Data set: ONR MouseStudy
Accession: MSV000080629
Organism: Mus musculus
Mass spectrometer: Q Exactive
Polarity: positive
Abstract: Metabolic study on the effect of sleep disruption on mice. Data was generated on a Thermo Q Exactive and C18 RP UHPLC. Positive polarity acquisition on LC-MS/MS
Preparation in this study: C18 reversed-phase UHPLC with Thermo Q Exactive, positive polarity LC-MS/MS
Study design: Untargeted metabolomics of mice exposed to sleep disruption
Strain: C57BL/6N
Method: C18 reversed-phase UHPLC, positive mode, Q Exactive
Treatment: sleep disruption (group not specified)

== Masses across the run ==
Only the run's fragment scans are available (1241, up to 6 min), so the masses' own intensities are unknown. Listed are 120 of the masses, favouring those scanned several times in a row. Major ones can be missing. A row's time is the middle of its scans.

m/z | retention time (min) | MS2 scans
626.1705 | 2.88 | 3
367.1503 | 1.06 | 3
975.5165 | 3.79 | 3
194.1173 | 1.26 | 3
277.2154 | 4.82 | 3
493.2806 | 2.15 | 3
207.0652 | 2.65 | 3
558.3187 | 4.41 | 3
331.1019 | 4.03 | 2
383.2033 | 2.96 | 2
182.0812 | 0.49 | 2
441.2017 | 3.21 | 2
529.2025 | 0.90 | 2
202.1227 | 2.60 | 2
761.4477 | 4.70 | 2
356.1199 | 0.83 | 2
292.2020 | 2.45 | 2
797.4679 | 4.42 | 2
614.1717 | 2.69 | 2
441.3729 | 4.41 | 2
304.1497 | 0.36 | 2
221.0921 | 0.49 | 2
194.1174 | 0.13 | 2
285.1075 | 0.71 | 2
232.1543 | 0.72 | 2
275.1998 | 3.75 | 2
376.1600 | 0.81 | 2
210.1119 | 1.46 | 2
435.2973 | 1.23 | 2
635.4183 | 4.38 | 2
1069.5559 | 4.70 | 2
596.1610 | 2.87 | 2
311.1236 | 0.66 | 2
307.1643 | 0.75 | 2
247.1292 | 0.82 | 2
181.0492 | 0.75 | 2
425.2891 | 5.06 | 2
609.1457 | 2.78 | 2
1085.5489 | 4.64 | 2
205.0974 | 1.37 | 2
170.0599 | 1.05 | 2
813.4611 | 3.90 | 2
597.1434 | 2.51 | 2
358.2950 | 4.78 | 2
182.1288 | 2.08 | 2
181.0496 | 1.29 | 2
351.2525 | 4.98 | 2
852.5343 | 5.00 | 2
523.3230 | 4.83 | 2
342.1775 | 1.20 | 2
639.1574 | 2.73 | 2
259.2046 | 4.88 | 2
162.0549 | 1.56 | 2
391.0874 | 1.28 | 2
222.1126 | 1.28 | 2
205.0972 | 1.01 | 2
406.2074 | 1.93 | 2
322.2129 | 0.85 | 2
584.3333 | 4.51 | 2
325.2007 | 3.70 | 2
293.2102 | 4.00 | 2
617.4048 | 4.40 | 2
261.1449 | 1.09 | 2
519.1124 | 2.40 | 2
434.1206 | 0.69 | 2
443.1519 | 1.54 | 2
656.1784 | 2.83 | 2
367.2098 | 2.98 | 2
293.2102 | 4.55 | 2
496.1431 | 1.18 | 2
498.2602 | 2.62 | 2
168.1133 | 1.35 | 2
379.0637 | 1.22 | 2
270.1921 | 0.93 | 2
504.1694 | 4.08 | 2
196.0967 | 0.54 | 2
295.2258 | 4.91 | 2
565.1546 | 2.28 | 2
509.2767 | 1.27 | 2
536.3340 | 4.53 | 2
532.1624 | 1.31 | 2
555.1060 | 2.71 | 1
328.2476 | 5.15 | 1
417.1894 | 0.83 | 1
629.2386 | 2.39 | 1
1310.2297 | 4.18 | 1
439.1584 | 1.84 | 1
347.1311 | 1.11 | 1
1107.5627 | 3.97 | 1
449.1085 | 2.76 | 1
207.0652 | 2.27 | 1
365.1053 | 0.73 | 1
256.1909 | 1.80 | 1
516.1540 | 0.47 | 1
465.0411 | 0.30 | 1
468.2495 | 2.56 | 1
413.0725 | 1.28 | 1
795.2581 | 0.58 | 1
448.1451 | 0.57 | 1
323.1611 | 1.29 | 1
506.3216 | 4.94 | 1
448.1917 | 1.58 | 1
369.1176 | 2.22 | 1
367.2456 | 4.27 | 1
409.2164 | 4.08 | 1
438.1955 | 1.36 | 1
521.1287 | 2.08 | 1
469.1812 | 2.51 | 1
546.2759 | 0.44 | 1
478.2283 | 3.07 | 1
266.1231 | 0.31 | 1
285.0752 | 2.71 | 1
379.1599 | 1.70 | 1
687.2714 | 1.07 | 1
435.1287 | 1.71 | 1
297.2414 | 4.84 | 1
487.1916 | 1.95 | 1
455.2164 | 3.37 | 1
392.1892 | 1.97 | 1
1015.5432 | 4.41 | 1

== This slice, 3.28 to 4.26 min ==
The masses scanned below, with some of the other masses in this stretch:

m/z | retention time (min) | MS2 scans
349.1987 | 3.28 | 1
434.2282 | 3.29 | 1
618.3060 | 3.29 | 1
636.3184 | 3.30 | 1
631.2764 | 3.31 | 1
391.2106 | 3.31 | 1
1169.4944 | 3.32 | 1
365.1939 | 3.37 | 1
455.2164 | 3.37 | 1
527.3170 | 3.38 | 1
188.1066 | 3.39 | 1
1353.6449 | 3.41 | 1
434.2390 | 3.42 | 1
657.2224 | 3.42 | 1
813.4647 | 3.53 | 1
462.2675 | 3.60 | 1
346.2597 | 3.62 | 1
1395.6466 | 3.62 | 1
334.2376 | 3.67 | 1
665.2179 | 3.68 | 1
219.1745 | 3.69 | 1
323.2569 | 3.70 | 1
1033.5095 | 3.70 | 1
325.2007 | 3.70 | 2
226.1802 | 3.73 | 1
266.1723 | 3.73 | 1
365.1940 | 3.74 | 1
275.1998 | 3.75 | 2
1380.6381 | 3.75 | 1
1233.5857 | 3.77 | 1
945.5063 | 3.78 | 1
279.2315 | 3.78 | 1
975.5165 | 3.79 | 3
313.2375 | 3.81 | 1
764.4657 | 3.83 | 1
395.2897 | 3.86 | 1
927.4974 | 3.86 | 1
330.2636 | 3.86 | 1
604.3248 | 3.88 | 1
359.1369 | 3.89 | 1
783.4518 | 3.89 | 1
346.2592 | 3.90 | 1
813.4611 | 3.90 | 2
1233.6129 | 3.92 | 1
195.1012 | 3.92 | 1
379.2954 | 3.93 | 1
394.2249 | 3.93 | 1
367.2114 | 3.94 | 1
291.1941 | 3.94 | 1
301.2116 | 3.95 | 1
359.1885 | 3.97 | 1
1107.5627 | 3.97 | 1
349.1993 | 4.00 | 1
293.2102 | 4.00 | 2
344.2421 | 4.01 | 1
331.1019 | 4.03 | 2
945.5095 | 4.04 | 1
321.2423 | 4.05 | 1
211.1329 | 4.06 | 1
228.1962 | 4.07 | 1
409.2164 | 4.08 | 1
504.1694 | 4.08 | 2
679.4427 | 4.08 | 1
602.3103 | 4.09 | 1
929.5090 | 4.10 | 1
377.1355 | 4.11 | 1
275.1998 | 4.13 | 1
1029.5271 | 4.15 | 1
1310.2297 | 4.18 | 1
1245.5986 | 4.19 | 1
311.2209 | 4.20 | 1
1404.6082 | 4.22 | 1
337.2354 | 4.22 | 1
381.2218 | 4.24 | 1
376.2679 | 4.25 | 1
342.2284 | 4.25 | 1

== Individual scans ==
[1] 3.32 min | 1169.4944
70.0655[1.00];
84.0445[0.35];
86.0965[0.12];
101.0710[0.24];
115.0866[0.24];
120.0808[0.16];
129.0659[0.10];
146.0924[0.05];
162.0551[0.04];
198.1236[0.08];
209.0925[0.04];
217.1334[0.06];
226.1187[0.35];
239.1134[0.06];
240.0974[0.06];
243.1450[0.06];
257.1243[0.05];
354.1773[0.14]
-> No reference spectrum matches. No confident formula. By mass alone: 129.0659 C5H9N2O2+, 120.0808 C8H10N+, 115.0866 C5H11N2O+, 101.0710 C4H9N2O+, 86.0965 C5H12N+, 84.0445 C4H6NO+, 70.0655 C4H8N+. Possible markers: 120.0808 (phenylalanine immonium), 84.0445 (glutamate or glutamine fragment), 70.0655 (proline immonium).

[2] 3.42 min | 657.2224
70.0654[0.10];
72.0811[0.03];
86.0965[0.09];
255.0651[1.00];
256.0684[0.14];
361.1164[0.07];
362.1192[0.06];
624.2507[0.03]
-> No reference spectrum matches. No confident formula. By mass alone: 86.0965 C5H12N+, 70.0654 C4H8N+.

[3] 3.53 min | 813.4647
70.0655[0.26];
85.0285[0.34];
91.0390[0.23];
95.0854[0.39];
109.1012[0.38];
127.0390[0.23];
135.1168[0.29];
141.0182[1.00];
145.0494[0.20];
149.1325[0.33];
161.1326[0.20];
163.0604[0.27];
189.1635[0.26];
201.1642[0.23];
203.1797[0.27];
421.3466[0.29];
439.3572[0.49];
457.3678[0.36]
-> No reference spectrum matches. No confident formula. By mass alone: 161.1326 C12H17+, 149.1325 C11H17+, 135.1168 C10H15+, 109.1012 C8H13+, 95.0854 C7H11+, 91.0390 C3H7O3+, 85.0285 C4H5O2+, 70.0655 C4H8N+. Possible markers: 70.0655 (proline immonium).

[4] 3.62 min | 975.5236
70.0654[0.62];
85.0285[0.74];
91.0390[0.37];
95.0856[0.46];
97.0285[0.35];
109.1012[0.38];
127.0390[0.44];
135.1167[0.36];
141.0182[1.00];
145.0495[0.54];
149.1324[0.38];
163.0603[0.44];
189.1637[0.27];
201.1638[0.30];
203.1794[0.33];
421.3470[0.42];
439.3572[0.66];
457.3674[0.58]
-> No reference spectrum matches. No confident formula. By mass alone: 149.1324 C11H17+, 135.1167 C10H15+, 109.1012 C8H13+, 95.0856 C7H11+, 91.0390 C3H7O3+, 85.0285 C4H5O2+, 70.0654 C4H8N+. Possible markers: 70.0654 (proline immonium).

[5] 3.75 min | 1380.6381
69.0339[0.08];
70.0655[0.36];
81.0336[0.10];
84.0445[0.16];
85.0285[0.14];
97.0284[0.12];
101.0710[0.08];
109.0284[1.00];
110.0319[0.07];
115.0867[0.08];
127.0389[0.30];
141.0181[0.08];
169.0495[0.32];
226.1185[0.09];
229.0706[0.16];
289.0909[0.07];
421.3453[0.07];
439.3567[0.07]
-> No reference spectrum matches. No confident formula. By mass alone: 115.0867 C5H11N2O+, 101.0710 C4H9N2O+, 85.0285 C4H5O2+, 84.0445 C4H6NO+, 70.0655 C4H8N+, 69.0339 C4H5O+. Possible markers: 84.0445 (glutamate or glutamine fragment), 70.0655 (proline immonium).

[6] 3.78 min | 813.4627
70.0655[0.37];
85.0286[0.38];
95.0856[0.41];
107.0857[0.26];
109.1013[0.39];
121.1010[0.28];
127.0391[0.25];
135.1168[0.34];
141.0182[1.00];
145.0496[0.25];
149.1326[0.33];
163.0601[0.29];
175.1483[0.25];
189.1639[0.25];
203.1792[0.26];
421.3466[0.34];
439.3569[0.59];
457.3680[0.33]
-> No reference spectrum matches. No confident formula. By mass alone: 149.1326 C11H17+, 135.1168 C10H15+, 121.1010 C9H13+, 109.1013 C8H13+, 107.0857 C8H11+, 95.0856 C7H11+, 85.0286 C4H5O2+, 70.0655 C4H8N+. Possible markers: 70.0655 (proline immonium).

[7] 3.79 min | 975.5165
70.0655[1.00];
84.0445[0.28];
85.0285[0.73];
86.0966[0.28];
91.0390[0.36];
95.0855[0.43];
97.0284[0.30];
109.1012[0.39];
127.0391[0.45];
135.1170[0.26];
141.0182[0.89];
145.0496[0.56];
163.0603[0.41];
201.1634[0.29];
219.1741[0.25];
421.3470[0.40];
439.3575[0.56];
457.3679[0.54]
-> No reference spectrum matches. No confident formula. By mass alone: 135.1170 C10H15+, 109.1012 C8H13+, 95.0855 C7H11+, 91.0390 C3H7O3+, 86.0966 C5H12N+, 85.0285 C4H5O2+, 84.0445 C4H6NO+, 70.0655 C4H8N+. Possible markers: 86.0966 (leucine or isoleucine immonium), 84.0445 (glutamate or glutamine fragment), 70.0655 (proline immonium).

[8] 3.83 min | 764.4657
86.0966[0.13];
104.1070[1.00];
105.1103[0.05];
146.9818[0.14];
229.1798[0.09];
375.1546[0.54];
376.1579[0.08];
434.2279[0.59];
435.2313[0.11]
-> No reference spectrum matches. No confident formula. By mass alone: 104.1070 C5H14NO+, 86.0966 C5H12N+. Possible markers: 104.1070 (choline).

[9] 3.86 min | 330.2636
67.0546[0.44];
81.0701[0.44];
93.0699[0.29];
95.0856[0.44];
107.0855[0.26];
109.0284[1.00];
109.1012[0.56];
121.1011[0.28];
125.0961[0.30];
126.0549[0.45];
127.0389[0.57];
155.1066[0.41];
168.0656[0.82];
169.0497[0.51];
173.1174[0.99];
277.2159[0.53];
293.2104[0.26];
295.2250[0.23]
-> The ion is C18H36NO4+. Estimated probability 1.00.
Fragment ions:
m/z 67.0546 C5H7+
m/z 81.0701 C6H9+
m/z 93.0699 C7H9+
m/z 95.0856 C7H11+
m/z 107.0855 C8H11+
m/z 109.0284 C6H5O2+
m/z 109.1012 C8H13+
m/z 121.1011 C9H13+
m/z 125.0961 C8H13O+
m/z 127.0389 C6H7O3+
m/z 155.1066 C9H15O2+ (C9H21NO2 lost)
m/z 173.1174 C9H17O3+ (C9H19NO lost)
m/z 277.2159 C18H29O2+ (2 H2O + NH3 lost)
m/z 295.2250 C18H31O3+ (H2O + NH3 lost)

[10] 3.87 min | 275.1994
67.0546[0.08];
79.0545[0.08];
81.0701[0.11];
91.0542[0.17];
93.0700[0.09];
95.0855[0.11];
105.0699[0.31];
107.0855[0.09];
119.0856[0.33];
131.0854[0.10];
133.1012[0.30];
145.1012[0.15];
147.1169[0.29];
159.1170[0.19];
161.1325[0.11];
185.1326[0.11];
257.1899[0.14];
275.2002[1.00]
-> The ion is C18H27O2+. Estimated probability 1.00. Likely class: Fatty Acyls.
Fragment ions:
m/z 67.0546 C5H7+
m/z 79.0545 C6H7+ (C12H20O2 lost)
m/z 81.0701 C6H9+ (C12H18O2 lost)
m/z 91.0542 C7H7+ (C11H20O2 lost)
m/z 93.0700 C7H9+ (C11H18O2 lost)
m/z 95.0855 C7H11+ (C11H16O2 lost)
m/z 105.0699 C8H9+ (C10H18O2 lost)
m/z 107.0855 C8H11+ (C10H16O2 lost)
m/z 119.0856 C9H11+ (C9H16O2 lost)
m/z 131.0854 C10H11+ (C8H16O2 lost)
m/z 133.1012 C10H13+ (C8H14O2 lost)
m/z 145.1012 C11H13+ (C7H14O2 lost)
m/z 147.1169 C11H15+ (C7H12O2 lost)
m/z 159.1170 C12H15+ (C6H12O2 lost)
m/z 161.1325 C12H17+ (C6H10O2 lost)
m/z 185.1326 C14H17+ (C4H10O2 lost)
m/z 257.1899 C18H25O+ (H2O lost)
m/z 275.2002 C18H27O2+ (precursor)

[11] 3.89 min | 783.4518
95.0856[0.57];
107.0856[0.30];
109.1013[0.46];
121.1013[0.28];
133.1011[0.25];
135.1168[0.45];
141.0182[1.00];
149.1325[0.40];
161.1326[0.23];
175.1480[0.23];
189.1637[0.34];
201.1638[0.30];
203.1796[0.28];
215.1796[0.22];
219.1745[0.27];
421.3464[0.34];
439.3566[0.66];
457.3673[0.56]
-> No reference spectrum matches. No confident formula. By mass alone: 161.1326 C12H17+, 149.1325 C11H17+, 135.1168 C10H15+, 133.1011 C10H13+, 121.1013 C9H13+, 109.1013 C8H13+, 107.0856 C8H11+, 95.0856 C7H11+.

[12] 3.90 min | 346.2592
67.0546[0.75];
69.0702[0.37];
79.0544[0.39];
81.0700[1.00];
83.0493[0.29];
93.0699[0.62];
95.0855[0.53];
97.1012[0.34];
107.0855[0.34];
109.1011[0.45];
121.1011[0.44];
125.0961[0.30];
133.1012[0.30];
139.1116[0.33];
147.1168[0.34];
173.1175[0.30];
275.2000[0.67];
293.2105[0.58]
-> C18H36NO5+; most likely C18H32O5 as [M+NH4]+. No structure assigned. Estimated probability 0.98.
Fragment ions:
m/z 67.0546 C5H7+
m/z 69.0702 C5H9+
m/z 79.0544 C6H7+
m/z 81.0700 C6H9+
m/z 83.0493 C5H7O+
m/z 93.0699 C7H9+
m/z 95.0855 C7H11+
m/z 97.1012 C7H13+
m/z 107.0855 C8H11+
m/z 109.1011 C8H13+
m/z 121.1011 C9H13+
m/z 125.0961 C8H13O+
m/z 133.1012 C10H13+
m/z 139.1116 C9H15O+
m/z 147.1168 C11H15+
m/z 173.1175 C9H17O3+ (C9H19NO2 lost)
m/z 275.2000 C18H27O2+
m/z 293.2105 C18H29O3+ (2 H2O + NH3 lost)

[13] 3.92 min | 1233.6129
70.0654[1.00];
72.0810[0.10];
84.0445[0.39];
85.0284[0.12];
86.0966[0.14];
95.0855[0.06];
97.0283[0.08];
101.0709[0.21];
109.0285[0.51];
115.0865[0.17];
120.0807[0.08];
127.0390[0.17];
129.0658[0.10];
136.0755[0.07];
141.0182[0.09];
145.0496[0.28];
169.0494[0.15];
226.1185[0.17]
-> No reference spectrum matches. No confident formula. By mass alone: 129.0658 C5H9N2O2+, 120.0807 C8H10N+, 115.0865 C5H11N2O+, 101.0709 C4H9N2O+, 95.0855 C7H11+, 86.0966 C5H12N+, 85.0284 C4H5O2+, 84.0445 C4H6NO+, 72.0810 C4H10N+, 70.0654 C4H8N+. Possible markers: 84.0445 (glutamate or glutamine fragment), 70.0654 (proline immonium).

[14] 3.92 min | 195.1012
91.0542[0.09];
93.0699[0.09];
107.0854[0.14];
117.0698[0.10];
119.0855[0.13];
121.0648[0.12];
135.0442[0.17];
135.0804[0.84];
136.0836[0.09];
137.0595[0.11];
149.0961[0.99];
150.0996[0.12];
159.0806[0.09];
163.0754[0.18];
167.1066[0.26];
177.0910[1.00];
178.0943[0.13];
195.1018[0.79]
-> C11H15O3+; most likely C11H14O3 as [M+H]+. No structure assigned. Estimated probability 0.88.
Fragment ions:
m/z 91.0542 C7H7+ (C4H8O3 lost)
m/z 93.0699 C7H9+ (C4H6O3 lost)
m/z 107.0854 C8H11+ (C3H4O3 lost)
m/z 117.0698 C9H9+ (C2H6O3 lost)
m/z 119.0855 C9H11+ (C2H4O3 lost)
m/z 121.0648 C8H9O+ (C3H6O2 lost)
m/z 135.0442 C8H7O2+ (C3H8O lost)
m/z 135.0804 C9H11O+ (C2H4O2 lost)
m/z 137.0595 C8H9O2+ (C3H6O lost)
m/z 149.0961 C10H13O+ (CH2O2 lost)
m/z 159.0806 C11H11O+ (2 H2O lost)
m/z 163.0754 C10H11O2+ (CH4O lost)
m/z 167.1066 C10H15O2+ (CO lost)
m/z 177.0910 C11H13O2+ (H2O lost)
m/z 195.1018 C11H15O3+ (precursor)

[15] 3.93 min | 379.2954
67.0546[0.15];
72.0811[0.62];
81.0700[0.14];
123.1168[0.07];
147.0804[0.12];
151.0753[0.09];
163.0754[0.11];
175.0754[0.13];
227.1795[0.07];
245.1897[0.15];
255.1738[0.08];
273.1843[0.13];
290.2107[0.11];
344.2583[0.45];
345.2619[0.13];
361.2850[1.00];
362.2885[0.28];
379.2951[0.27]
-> C22H39N2O3+; most likely C22H38N2O3 as [M+H]+. No structure assigned. Estimated probability 0.89.
Fragment ions:
m/z 67.0546 C5H7+
m/z 72.0811 C4H10N+
m/z 81.0700 C6H9+
m/z 123.1168 C9H15+
m/z 147.0804 C10H11O+
m/z 151.0753 C9H11O2+
m/z 163.0754 C10H11O2+
m/z 175.0754 C11H11O2+
m/z 245.1897 C17H25O+ (C5H14N2O2 lost)
m/z 290.2107 C18H28NO2+ (C4H11NO lost)
m/z 344.2583 C22H34NO2+ (H2O + NH3 lost)
m/z 361.2850 C22H37N2O2+ (H2O lost)
m/z 379.2951 C22H39N2O3+ (precursor)

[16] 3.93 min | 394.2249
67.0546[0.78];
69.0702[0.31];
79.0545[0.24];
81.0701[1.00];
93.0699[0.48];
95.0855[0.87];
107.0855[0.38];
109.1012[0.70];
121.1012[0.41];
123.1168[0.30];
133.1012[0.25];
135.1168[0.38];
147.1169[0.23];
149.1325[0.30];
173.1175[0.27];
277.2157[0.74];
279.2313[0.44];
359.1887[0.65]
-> C18H36NO6S+; most likely C18H32O6S as [M+NH4]+. No structure assigned. Estimated probability 0.91. Likely class: Fatty Acyls.
Fragment ions:
m/z 67.0546 C5H7+
m/z 69.0702 C5H9+
m/z 79.0545 C6H7+
m/z 81.0701 C6H9+
m/z 93.0699 C7H9+
m/z 95.0855 C7H11+
m/z 107.0855 C8H11+
m/z 109.1012 C8H13+
m/z 121.1012 C9H13+
m/z 123.1168 C9H15+
m/z 133.1012 C10H13+
m/z 135.1168 C10H15+
m/z 147.1169 C11H15+
m/z 149.1325 C11H17+
m/z 173.1175 C9H17O3+
m/z 359.1887 C18H31O5S+ (H2O + NH3 lost)

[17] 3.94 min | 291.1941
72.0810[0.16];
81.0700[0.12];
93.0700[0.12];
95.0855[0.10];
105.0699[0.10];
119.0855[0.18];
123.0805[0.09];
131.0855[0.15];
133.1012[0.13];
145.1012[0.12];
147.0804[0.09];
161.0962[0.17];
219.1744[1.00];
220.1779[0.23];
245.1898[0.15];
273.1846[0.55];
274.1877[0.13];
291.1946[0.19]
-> The ion is C18H27O3+. Estimated probability 1.00.
Fragment ions:
m/z 81.0700 C6H9+
m/z 93.0700 C7H9+ (C11H18O3 lost)
m/z 95.0855 C7H11+ (C11H16O3 lost)
m/z 105.0699 C8H9+ (C10H18O3 lost)
m/z 119.0855 C9H11+ (C9H16O3 lost)
m/z 123.0805 C8H11O+ (C10H16O2 lost)
m/z 131.0855 C10H11+ (C8H16O3 lost)
m/z 133.1012 C10H13+ (C8H14O3 lost)
m/z 145.1012 C11H13+ (C7H14O3 lost)
m/z 147.0804 C10H11O+ (C8H16O2 lost)
m/z 161.0962 C11H13O+ (C7H14O2 lost)
m/z 219.1744 C15H23O+ (C3H4O2 lost)
m/z 245.1898 C17H25O+ (CH2O2 lost)
m/z 273.1846 C18H25O2+ (H2O lost)
m/z 291.1946 C18H27O3+ (precursor)

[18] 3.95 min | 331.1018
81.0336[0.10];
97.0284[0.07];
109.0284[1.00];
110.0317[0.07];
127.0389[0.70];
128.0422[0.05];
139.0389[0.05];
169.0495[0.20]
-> The ion is C14H19O9+. Estimated probability 1.00. Likely class: Carboxylic acids and derivatives.
Chance of each structure for C14H20O10 [M+H-H2O]+:
CC(=O)OCC1OC(O)C(OC(C)=O)C(OC(C)=O)C1OC(C)=O 0.18
something else 0.82
Fragment ions:
m/z 81.0336 C5H5O+
m/z 97.0284 C5H5O2+
m/z 109.0284 C6H5O2+
m/z 127.0389 C6H7O3+
m/z 139.0389 C7H7O3+ (C7H12O6 lost)
m/z 169.0495 C8H9O4+ (C6H10O5 lost)

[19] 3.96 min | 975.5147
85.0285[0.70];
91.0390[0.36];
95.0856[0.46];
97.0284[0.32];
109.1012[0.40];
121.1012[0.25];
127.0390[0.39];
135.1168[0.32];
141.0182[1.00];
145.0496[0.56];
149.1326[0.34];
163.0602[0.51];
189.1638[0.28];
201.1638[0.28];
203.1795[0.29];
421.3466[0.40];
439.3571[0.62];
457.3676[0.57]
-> The ion is C48H79O20+. Estimated probability 1.00.
Fragment ions:
m/z 85.0285 C4H5O2+
m/z 91.0390 C3H7O3+
m/z 95.0856 C7H11+
m/z 97.0284 C5H5O2+
m/z 109.1012 C8H13+
m/z 121.1012 C9H13+
m/z 127.0390 C6H7O3+
m/z 135.1168 C10H15+
m/z 141.0182 C6H5O4+
m/z 145.0496 C6H9O4+
m/z 149.1326 C11H17+
m/z 163.0602 C6H11O5+
m/z 189.1638 C14H21+
m/z 201.1638 C15H21+
m/z 203.1795 C15H23+
m/z 421.3466 C30H45O+
m/z 439.3571 C30H47O2+
m/z 457.3676 C30H49O3+

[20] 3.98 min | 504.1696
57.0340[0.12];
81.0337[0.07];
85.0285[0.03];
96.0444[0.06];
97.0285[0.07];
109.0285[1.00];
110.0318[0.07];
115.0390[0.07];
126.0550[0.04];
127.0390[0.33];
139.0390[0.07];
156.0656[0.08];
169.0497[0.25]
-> Tentative composition C21H30NO13+. Estimated probability 0.72. Likely class: Carboxylic acids and derivatives.
Fragment ions:
m/z 57.0340 C3H5O+
m/z 81.0337 C5H5O+
m/z 96.0444 C5H6NO+
m/z 97.0285 C5H5O2+
m/z 109.0285 C6H5O2+
m/z 115.0390 C5H7O3+
m/z 127.0390 C6H7O3+
m/z 139.0390 C7H7O3+
m/z 156.0656 C7H10NO3+
m/z 169.0497 C8H9O4+

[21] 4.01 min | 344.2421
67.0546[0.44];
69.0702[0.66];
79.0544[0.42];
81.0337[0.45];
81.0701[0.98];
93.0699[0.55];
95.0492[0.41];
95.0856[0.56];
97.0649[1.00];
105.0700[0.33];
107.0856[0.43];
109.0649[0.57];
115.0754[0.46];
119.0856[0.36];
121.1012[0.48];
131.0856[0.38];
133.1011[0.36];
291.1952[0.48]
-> C18H34NO5+; most likely C18H30O5 as [M+NH4]+. No structure assigned. Estimated probability 0.96.
Fragment ions:
m/z 67.0546 C5H7+
m/z 69.0702 C5H9+
m/z 79.0544 C6H7+
m/z 81.0337 C5H5O+
m/z 81.0701 C6H9+
m/z 93.0699 C7H9+
m/z 95.0492 C6H7O+
m/z 95.0856 C7H11+
m/z 97.0649 C6H9O+
m/z 105.0700 C8H9+
m/z 107.0856 C8H11+
m/z 109.0649 C7H9O+
m/z 115.0754 C6H11O2+
m/z 119.0856 C9H11+
m/z 121.1012 C9H13+
m/z 131.0856 C10H11+
m/z 133.1011 C10H13+
m/z 291.1952 C18H27O3+ (2 H2O + NH3 lost)

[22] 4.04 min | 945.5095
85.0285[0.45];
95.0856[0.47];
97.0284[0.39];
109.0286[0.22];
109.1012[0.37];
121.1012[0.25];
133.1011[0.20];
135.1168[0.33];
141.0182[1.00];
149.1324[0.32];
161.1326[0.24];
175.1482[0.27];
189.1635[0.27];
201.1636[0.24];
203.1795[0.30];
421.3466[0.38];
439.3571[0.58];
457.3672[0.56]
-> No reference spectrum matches. No confident formula. By mass alone: 161.1326 C12H17+, 149.1324 C11H17+, 135.1168 C10H15+, 133.1011 C10H13+, 121.1012 C9H13+, 109.1012 C8H13+, 95.0856 C7H11+, 85.0285 C4H5O2+.

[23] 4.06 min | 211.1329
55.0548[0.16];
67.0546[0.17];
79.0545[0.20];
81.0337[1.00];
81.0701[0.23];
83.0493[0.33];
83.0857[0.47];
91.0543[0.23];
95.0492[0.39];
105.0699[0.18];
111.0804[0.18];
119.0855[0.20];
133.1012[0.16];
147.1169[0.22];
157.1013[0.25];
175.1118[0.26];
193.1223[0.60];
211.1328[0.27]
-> The ion is C12H19O3+. Estimated probability 1.00.
Fragment ions:
m/z 55.0548 C4H7+ (C8H12O3 lost)
m/z 67.0546 C5H7+ (C7H12O3 lost)
m/z 79.0545 C6H7+ (C6H12O3 lost)
m/z 81.0337 C5H5O+ (C7H14O2 lost)
m/z 81.0701 C6H9+ (C6H10O3 lost)
m/z 83.0493 C5H7O+ (C7H12O2 lost)
m/z 83.0857 C6H11+ (C6H8O3 lost)
m/z 91.0543 C7H7+ (C5H12O3 lost)
m/z 95.0492 C6H7O+ (C6H12O2 lost)
m/z 105.0699 C8H9+ (C4H10O3 lost)
m/z 111.0804 C7H11O+ (C5H8O2 lost)
m/z 119.0855 C9H11+ (C3H8O3 lost)
m/z 133.1012 C10H13+ (C2H6O3 lost)
m/z 147.1169 C11H15+ (CH2O2 + H2O lost)
m/z 157.1013 C12H13+ (3 H2O lost)
m/z 175.1118 C12H15O+ (2 H2O lost)
m/z 193.1223 C12H17O2+ (H2O lost)
m/z 211.1328 C12H19O3+ (precursor)

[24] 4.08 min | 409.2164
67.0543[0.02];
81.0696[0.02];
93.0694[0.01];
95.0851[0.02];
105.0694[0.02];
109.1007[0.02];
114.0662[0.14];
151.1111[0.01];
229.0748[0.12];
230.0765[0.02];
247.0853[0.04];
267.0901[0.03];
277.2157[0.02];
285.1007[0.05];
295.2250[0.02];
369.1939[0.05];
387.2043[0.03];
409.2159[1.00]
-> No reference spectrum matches. No confident formula. By mass alone: 109.1007 C8H13+, 105.0694 C8H9+, 95.0851 C7H11+, 93.0694 C7H9+, 81.0696 C6H9+, 67.0543 C5H7+.

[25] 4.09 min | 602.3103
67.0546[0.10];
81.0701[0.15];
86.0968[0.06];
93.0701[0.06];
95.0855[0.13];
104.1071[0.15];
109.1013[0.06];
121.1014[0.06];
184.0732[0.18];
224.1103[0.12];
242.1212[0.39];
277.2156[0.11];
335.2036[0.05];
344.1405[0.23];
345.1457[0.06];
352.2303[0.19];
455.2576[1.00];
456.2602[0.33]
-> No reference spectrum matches. No confident formula. By mass alone: 121.1014 C9H13+, 109.1013 C8H13+, 104.1071 C5H14NO+, 95.0855 C7H11+, 93.0701 C7H9+, 86.0968 C5H12N+, 81.0701 C6H9+, 67.0546 C5H7+.

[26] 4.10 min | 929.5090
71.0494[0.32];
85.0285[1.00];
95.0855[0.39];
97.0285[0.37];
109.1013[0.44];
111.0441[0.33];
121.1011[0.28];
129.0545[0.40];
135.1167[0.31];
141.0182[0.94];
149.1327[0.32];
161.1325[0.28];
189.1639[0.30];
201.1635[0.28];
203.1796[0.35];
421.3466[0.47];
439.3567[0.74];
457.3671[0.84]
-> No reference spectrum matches. No confident formula. By mass alone: 161.1325 C12H17+, 149.1327 C11H17+, 135.1167 C10H15+, 121.1011 C9H13+, 109.1013 C8H13+, 95.0855 C7H11+, 85.0285 C4H5O2+, 71.0494 C4H7O+.

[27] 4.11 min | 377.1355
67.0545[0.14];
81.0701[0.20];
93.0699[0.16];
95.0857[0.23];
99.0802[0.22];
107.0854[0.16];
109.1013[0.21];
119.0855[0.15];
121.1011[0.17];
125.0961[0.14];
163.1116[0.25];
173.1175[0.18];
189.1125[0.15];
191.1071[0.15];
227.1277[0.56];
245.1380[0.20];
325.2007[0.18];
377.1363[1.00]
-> C21H22NaO5+; most likely C21H22O5 as [M+Na]+. No structure assigned. A better scan would help confirm this. Estimated probability 0.71.
Fragment ions:
m/z 67.0545 C5H7+
m/z 81.0701 C6H9+
m/z 93.0699 C7H9+
m/z 95.0857 C7H11+
m/z 99.0802 C6H11O+
m/z 107.0854 C8H11+
m/z 109.1013 C8H13+
m/z 119.0855 C9H11+
m/z 121.1011 C9H13+
m/z 125.0961 C8H13O+
m/z 163.1116 C11H15O+
m/z 173.1175 C9H17O3+
m/z 189.1125 C9H17O4+ (C12H5NaO lost)
m/z 191.1071 C12H15O2+ (C9H7NaO3 lost)
m/z 377.1363 C21H22NaO5+ (precursor)

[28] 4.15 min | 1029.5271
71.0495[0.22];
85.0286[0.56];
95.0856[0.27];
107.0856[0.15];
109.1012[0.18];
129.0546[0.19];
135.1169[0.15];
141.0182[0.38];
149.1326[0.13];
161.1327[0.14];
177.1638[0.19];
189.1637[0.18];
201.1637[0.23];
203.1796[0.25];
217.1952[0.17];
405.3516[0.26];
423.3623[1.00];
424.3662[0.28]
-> [M+H]+ of C51H80O21; probably Pisumsaponin I, CC1OC(OC2C(OC3C(OC4CCC5(C)C(CCC6(C)C5CC=C5C7CC(C)(C)CC(OC(=O)CC(=O)O)C7(C)CCC56C)C4(C)CO)OC(C(=O)O)C(O)C3O)OC(CO)C(O)C2O)C(O)C(O)C1O or a near isomer. Estimated probability 0.81. Likely class: Prenol lipids.
Chance of each structure for C51H80O21 [M+H]+:
Pisumsaponin I, CC1OC(OC2C(OC3C(OC4CCC5(C)C(CCC6(C)C5CC=C5C7CC(C)(C)CC(OC(=O)CC(=O)O)C7(C)CCC56C)C4(C)CO)OC(C(=O)O)C(O)C3O)OC(CO)C(O)C2O)C(O)C(O)C1O 0.08
3-(4'O-Malonyl)Rha(1-2)Gal(1-2)GluA-Soyasaponenol B( NMR), CC1OC(OC2C(OC3C(OC4CCC5(C)C(CCC6(C)C5CC=C5C7CC(C)(C)CC(O)C7(C)CCC56C)C4(C)CO)OC(C(=O)O)C(O)C3O)OC(CO)C(O)C2O)C(O)C(O)C1OC(=O)CC(=O)O 0.06
something else 0.86
Fragment ions:
m/z 71.0495 C4H7O+
m/z 85.0286 C4H5O2+
m/z 95.0856 C7H11+
m/z 107.0856 C8H11+
m/z 109.1012 C8H13+
m/z 129.0546 C6H9O3+
m/z 135.1169 C10H15+
m/z 141.0182 C6H5O4+
m/z 149.1326 C11H17+
m/z 161.1327 C12H17+
m/z 177.1638 C13H21+
m/z 189.1637 C14H21+
m/z 201.1637 C15H21+
m/z 203.1796 C15H23+
m/z 217.1952 C16H25+
m/z 405.3516 C30H45+
m/z 423.3623 C30H47O+

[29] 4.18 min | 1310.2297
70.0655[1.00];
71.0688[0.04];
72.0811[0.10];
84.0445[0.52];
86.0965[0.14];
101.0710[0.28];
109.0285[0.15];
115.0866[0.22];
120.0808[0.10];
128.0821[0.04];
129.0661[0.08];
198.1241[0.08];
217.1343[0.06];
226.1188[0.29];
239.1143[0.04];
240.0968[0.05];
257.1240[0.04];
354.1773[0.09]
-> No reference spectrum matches. No confident formula. By mass alone: 120.0808 C8H10N+, 115.0866 C5H11N2O+, 101.0710 C4H9N2O+, 86.0965 C5H12N+, 84.0445 C4H6NO+, 72.0811 C4H10N+, 70.0655 C4H8N+. Possible markers: 84.0445 (glutamate or glutamine fragment), 70.0655 (proline immonium).

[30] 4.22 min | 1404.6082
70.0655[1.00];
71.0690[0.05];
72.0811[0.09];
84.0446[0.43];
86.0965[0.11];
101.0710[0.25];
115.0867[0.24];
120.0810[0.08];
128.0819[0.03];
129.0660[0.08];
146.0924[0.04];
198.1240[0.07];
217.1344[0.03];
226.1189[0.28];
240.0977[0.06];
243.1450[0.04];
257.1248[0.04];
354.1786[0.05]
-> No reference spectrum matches. No confident formula. By mass alone: 120.0810 C8H10N+, 115.0867 C5H11N2O+, 101.0710 C4H9N2O+, 86.0965 C5H12N+, 84.0446 C4H6NO+, 72.0811 C4H10N+, 70.0655 C4H8N+. Possible markers: 84.0446 (glutamate or glutamine fragment), 70.0655 (proline immonium).

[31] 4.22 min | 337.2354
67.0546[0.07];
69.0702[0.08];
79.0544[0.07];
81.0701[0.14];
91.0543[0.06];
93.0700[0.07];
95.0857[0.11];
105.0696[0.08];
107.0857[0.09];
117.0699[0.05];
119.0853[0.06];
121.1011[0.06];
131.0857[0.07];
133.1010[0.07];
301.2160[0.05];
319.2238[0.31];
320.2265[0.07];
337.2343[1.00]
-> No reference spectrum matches. Formula candidates: C18H34NaO4+, score 0.14. Neutral losses: H2O to 319.2238. By mass alone: 133.1010 C10H13+, 131.0857 C10H11+, 121.1011 C9H13+, 119.0853 C9H11+, 117.0699 C9H9+, 107.0857 C8H11+, 105.0696 C8H9+, 95.0857 C7H11+, 93.0700 C7H9+, 91.0543 C7H7+, 81.0701 C6H9+, 79.0544 C6H7+, 69.0702 C5H9+, 67.0546 C5H7+. Possible markers: 91.0543 (benzyl or tropylium).

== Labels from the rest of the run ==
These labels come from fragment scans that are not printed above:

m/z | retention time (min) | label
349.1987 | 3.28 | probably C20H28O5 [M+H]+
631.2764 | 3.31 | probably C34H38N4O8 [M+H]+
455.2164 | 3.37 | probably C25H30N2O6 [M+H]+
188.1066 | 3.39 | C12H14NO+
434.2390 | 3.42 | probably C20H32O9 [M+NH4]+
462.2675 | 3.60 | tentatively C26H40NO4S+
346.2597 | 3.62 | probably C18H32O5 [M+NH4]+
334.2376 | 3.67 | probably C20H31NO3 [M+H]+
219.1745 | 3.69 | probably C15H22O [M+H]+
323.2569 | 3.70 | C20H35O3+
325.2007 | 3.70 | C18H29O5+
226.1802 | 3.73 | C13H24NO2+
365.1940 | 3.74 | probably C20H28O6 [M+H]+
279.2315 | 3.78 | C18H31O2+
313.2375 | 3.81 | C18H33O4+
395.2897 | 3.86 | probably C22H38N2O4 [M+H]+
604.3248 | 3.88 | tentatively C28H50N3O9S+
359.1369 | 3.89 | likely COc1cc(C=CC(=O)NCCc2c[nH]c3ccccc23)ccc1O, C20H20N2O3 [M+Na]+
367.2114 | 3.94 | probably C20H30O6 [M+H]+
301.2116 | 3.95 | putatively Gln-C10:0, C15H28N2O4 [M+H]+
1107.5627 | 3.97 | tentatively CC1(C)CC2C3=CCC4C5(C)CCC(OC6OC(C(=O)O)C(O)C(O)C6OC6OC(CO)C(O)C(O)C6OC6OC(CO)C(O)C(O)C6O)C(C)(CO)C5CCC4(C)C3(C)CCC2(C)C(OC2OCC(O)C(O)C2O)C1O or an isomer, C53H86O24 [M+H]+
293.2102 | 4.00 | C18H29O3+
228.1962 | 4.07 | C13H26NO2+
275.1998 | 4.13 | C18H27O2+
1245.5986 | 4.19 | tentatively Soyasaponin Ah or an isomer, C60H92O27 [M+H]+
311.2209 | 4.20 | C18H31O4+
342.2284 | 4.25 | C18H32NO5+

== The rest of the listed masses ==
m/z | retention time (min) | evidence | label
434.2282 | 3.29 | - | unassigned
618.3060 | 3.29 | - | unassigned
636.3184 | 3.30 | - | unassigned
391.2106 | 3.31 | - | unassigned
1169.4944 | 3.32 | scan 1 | unassigned
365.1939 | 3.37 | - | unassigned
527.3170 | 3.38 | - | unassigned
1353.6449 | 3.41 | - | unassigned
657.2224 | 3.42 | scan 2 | unassigned
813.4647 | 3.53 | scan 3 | unassigned
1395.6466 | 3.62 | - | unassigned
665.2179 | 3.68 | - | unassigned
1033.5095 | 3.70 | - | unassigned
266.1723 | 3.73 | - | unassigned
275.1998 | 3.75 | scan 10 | C18H27O2+
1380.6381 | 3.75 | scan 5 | unassigned
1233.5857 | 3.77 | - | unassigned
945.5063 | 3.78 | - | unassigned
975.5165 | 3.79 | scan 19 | C48H79O20+
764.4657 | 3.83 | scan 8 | unassigned
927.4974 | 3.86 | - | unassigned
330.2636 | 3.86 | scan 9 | C18H36NO4+
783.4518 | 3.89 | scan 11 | unassigned
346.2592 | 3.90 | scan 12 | probably C18H32O5 [M+NH4]+
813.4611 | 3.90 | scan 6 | unassigned
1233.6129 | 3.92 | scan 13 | unassigned
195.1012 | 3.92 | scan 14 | probably C11H14O3 [M+H]+
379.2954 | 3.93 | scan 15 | probably C22H38N2O3 [M+H]+
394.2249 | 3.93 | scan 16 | probably C18H32O6S [M+NH4]+
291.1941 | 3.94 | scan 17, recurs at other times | C18H27O3+ (perhaps background, or a peak's tail)
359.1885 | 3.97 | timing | probably [M+H-H2O]+ of the molecule that gives 394.2249 (C18H32O6S)
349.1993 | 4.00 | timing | probably [M+Na]+ of the molecule that gives 344.2421 (C18H30O5)
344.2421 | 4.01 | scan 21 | probably C18H30O5 [M+NH4]+
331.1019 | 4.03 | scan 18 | C14H19O9+
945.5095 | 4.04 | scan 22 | unassigned
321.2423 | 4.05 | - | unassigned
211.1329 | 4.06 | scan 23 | C12H19O3+
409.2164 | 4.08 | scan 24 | unassigned
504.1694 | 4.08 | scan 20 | tentatively C21H30NO13+
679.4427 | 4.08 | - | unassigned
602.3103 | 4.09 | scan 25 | unassigned
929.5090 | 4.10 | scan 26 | unassigned
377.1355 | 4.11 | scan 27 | probably C21H22O5 [M+Na]+
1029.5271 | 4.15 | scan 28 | likely Pisumsaponin I or an isomer, C51H80O21 [M+H]+
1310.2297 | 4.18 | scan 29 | unassigned
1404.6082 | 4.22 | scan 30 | unassigned
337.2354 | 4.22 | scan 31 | unassigned
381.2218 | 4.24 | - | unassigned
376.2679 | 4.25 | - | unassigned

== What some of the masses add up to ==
- At 3.93 min, 2 masses probably come from one molecule, C18H32O6S: 394.2249 [M+NH4]+ and 359.1885 [M+H-H2O]+.
- At 4.01 min, 2 masses probably come from one molecule, C18H30O5: 344.2421 [M+NH4]+ and 349.1993 [M+Na]+.